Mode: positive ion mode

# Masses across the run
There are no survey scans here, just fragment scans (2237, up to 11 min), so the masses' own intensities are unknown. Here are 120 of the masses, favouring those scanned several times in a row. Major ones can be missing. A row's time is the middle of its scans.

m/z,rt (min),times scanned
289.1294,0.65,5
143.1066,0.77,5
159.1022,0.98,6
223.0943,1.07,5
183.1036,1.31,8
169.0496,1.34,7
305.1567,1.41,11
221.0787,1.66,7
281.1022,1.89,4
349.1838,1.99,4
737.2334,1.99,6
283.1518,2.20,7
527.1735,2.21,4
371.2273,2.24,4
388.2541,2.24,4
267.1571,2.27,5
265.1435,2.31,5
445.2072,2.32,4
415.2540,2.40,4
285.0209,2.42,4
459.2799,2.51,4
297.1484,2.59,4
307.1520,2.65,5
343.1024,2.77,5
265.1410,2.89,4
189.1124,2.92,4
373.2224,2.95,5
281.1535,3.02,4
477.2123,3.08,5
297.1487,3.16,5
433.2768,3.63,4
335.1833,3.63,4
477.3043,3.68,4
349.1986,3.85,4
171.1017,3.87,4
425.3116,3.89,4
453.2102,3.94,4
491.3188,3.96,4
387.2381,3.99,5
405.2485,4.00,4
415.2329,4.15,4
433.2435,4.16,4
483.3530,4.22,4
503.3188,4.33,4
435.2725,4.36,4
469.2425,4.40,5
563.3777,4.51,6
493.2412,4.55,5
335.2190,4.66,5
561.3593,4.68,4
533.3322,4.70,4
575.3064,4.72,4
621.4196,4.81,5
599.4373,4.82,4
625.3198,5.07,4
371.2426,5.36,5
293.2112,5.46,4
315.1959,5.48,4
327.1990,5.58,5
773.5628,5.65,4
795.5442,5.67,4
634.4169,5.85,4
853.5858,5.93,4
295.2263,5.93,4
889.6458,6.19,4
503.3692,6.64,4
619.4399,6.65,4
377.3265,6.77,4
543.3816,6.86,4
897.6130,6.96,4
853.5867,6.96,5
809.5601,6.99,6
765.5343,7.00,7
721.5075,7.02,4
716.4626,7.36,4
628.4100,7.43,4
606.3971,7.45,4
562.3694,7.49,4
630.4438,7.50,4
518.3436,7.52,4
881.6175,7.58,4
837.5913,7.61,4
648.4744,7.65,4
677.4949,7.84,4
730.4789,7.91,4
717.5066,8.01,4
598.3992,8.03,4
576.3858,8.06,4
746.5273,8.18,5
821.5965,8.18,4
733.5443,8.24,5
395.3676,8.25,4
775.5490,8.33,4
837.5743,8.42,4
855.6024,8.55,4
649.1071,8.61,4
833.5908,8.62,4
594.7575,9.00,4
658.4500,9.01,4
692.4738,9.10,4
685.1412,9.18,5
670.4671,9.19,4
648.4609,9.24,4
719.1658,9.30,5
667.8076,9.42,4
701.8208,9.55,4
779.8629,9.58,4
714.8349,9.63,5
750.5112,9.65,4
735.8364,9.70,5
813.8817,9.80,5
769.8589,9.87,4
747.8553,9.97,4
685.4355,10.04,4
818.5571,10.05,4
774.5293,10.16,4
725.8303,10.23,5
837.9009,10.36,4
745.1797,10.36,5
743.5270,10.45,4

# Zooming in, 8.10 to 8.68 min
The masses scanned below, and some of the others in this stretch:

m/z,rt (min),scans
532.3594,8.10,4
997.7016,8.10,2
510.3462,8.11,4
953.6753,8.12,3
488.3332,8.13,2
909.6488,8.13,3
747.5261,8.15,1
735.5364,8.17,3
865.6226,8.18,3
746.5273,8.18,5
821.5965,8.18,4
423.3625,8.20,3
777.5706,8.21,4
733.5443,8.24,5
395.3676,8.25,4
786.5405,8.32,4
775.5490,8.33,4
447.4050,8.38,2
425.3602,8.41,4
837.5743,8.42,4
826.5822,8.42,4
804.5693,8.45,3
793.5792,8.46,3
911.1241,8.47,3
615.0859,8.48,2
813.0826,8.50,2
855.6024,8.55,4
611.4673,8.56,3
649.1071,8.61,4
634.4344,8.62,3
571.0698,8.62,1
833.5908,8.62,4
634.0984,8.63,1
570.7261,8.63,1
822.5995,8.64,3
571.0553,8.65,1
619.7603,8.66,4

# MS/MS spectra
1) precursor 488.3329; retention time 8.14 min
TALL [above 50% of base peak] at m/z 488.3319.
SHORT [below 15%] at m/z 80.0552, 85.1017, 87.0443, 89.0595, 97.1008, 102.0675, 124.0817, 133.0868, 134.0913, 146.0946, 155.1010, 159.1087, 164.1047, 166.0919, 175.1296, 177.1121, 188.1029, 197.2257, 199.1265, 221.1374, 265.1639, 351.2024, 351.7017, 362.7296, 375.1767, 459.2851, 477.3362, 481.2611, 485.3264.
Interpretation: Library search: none. No formula scored well. By mass alone: 97.1008 C7H13+, 89.0595 C4H9O2+, 87.0443 C4H7O2+, 85.1017 C6H13+. Often a marker: 89.0595 (polyethylene glycol unit); isomers are possible.

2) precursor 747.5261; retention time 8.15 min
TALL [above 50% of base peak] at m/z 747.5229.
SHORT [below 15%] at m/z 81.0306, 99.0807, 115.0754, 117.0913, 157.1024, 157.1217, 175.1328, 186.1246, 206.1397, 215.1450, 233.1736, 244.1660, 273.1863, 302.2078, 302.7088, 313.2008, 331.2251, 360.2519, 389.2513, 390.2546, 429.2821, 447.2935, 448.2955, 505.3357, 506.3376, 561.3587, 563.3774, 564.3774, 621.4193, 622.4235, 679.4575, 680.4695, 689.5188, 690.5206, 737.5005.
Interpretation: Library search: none. No formula scored well. By mass alone: 117.0913 C6H13O2+, 115.0754 C6H11O2+, 99.0807 C6H11O+.

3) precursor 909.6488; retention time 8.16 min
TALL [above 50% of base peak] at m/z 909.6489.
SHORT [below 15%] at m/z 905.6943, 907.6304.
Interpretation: Best ion formula, uncertain: C46H94NaO15+. This ion alone may not settle the call.

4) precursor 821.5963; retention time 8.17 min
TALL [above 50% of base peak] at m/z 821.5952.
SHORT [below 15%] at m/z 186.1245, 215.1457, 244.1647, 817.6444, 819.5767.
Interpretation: Best ion formula, uncertain: C42H86NaO13+. This ion alone may not settle the call.

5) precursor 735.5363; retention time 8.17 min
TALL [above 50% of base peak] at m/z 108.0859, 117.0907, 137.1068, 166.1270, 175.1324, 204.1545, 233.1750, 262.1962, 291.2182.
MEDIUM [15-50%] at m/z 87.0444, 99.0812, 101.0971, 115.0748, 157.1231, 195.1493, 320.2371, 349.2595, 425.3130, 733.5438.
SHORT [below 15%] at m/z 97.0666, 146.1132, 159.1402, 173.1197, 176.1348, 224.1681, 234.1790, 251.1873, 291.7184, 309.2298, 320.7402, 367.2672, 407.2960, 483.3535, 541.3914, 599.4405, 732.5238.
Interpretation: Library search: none. No formula scored well. By mass alone: 137.1068 C8H13N2+, 117.0907 C6H13O2+, 87.0444 C4H7O2+.

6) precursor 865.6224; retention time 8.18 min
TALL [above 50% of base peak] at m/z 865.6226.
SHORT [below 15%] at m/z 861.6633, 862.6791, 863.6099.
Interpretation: Best ion formula, uncertain: C44H90NaO14+. This ion alone may not settle the call.

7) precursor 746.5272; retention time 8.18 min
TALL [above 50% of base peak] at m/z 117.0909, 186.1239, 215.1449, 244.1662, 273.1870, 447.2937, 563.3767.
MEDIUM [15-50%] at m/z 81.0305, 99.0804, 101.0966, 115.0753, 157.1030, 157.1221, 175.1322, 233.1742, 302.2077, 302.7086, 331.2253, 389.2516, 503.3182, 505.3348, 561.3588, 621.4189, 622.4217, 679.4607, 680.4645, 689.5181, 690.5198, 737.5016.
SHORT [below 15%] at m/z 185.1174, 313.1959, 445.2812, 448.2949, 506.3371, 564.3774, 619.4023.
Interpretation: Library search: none. No formula scored well. By mass alone: 157.1221 C9H17O2+, 117.0909 C6H13O2+, 115.0753 C6H11O2+, 101.0966 C6H13O+, 99.0804 C6H11O+.

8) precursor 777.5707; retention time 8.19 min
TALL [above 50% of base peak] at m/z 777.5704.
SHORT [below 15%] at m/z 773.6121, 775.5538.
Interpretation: Best ion formula, uncertain: C40H82NaO12+. This ion alone may not settle the call.

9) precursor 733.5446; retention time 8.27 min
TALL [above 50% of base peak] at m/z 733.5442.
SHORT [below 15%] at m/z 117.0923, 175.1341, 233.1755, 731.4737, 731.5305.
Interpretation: Composition C38H78NaO11+; not identified further. This ion alone may not settle the call.

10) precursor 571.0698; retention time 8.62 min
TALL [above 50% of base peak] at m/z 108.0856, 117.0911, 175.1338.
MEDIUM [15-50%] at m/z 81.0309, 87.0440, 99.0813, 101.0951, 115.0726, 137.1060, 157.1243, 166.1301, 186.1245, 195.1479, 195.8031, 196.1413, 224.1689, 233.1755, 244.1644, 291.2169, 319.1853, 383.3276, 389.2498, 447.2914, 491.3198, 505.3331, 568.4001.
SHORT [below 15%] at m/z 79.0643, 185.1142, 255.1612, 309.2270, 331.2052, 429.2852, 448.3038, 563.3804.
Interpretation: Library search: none. No formula scored well. By mass alone: 117.0911 C6H13O2+, 87.0440 C4H7O2+.

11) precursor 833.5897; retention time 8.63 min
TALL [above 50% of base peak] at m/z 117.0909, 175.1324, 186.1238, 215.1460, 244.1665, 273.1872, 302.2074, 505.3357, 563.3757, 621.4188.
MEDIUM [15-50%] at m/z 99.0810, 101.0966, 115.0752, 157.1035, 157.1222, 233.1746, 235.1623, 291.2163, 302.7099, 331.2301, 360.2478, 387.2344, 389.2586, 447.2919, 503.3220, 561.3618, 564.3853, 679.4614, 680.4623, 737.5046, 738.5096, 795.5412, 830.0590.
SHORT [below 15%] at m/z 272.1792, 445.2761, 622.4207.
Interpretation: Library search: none. No formula scored well. By mass alone: 157.1222 C9H17O2+, 117.0909 C6H13O2+, 115.0752 C6H11O2+, 101.0966 C6H13O+, 99.0810 C6H11O+.

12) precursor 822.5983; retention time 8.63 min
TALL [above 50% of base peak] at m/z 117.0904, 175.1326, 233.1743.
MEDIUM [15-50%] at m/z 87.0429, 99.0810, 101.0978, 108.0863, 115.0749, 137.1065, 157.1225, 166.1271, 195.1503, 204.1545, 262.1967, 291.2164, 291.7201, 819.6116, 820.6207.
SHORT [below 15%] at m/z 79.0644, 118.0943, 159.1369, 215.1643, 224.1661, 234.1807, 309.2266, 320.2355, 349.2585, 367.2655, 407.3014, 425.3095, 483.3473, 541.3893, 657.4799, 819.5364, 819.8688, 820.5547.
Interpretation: Best ion formula, uncertain: C47H85NO8P+.
Peak formulas, by exact mass:
  87.0429: C4H7O2+
  99.0810: C6H11O+
  115.0749: C6H11O2+
  117.0904: C6H13O2+
  157.1225: C9H17O2+
  159.1369: C9H19O2+
  175.1326: C9H19O3+
  215.1643: C12H23O3+
  233.1743: C12H25O4+
  291.2164: C15H31O5+
  483.3473: C31H47O4+
  541.3893: C34H53O5+

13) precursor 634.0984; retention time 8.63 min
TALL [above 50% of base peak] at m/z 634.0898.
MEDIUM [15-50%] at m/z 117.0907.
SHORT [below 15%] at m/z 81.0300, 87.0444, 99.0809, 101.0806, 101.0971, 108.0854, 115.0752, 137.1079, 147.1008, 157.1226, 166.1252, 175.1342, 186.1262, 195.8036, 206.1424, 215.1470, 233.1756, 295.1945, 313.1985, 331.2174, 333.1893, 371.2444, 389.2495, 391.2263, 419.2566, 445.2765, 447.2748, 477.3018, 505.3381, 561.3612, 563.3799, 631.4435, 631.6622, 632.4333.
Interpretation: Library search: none. No formula scored well. By mass alone: 157.1226 C9H17O2+, 117.0907 C6H13O2+, 115.0752 C6H11O2+, 99.0809 C6H11O+, 87.0444 C4H7O2+.

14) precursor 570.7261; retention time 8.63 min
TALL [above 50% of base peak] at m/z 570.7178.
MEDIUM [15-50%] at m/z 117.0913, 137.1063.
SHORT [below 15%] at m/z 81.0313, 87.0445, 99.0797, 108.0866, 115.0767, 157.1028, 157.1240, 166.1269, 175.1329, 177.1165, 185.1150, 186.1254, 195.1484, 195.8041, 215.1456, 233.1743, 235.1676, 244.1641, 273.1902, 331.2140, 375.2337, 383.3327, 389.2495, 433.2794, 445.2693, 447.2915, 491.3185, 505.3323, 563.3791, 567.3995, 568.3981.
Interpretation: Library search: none. No formula scored well. By mass alone: 137.1063 C8H13N2+, 117.0913 C6H13O2+, 87.0445 C4H7O2+.

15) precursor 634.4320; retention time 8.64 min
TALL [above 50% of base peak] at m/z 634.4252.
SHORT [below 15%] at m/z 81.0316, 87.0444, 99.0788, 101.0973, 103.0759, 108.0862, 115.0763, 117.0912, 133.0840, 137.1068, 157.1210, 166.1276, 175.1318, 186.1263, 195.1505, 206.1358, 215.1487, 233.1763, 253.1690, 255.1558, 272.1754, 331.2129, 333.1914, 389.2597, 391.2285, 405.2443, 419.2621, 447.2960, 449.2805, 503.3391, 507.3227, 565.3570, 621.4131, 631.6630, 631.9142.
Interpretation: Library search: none. No formula scored well. By mass alone: 137.1068 C8H13N2+, 117.0912 C6H13O2+, 103.0759 C5H11O2+, 87.0444 C4H7O2+.

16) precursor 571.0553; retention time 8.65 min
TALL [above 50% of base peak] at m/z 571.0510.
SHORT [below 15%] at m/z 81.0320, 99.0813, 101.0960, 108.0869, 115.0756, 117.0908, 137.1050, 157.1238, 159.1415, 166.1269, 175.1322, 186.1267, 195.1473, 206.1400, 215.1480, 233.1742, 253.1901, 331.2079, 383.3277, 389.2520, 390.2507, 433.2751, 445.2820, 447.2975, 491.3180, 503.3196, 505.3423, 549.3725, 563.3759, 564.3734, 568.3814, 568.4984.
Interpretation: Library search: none. No formula scored well. By mass alone: 117.0908 C6H13O2+, 115.0756 C6H11O2+, 101.0960 C6H13O+.

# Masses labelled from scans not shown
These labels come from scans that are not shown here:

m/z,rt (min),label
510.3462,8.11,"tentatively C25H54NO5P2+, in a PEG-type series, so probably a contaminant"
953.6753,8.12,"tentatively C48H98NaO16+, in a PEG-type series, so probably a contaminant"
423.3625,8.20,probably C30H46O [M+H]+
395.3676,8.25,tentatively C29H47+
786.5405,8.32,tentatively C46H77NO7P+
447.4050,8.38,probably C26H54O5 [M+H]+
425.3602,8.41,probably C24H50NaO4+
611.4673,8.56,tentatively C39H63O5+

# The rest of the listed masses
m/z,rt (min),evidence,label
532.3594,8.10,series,"probably a PEG-type polymer or detergent, one of a series 44.026 Da apart in neutral mass"
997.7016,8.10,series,"probably a PEG-type polymer or detergent, one of a series 44.026 Da apart in neutral mass"
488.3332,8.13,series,"probably a PEG-type polymer or detergent, one of a series 44.026 Da apart in neutral mass"
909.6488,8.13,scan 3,"tentatively C46H94NaO15+, in a PEG-type series, so probably a contaminant"
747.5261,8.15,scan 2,no label
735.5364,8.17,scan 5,no label
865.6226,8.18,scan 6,"tentatively C44H90NaO14+, in a PEG-type series, so probably a contaminant"
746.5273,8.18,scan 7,no label
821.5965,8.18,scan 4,"tentatively C42H86NaO13+, in a PEG-type series, so probably a contaminant"
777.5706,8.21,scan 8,"tentatively C40H82NaO12+, in a PEG-type series, so probably a contaminant"
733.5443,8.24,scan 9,"probably C38H78NaO11+, in a PEG-type series, so probably a contaminant"
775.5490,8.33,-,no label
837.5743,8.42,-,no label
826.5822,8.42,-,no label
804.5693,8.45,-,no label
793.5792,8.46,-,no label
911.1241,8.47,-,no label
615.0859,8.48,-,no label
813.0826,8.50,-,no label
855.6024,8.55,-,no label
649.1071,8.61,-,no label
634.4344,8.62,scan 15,no label
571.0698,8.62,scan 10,no label
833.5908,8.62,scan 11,no label
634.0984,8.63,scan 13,no label
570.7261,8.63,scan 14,no label
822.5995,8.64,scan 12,tentatively C47H85NO8P+
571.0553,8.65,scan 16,no label
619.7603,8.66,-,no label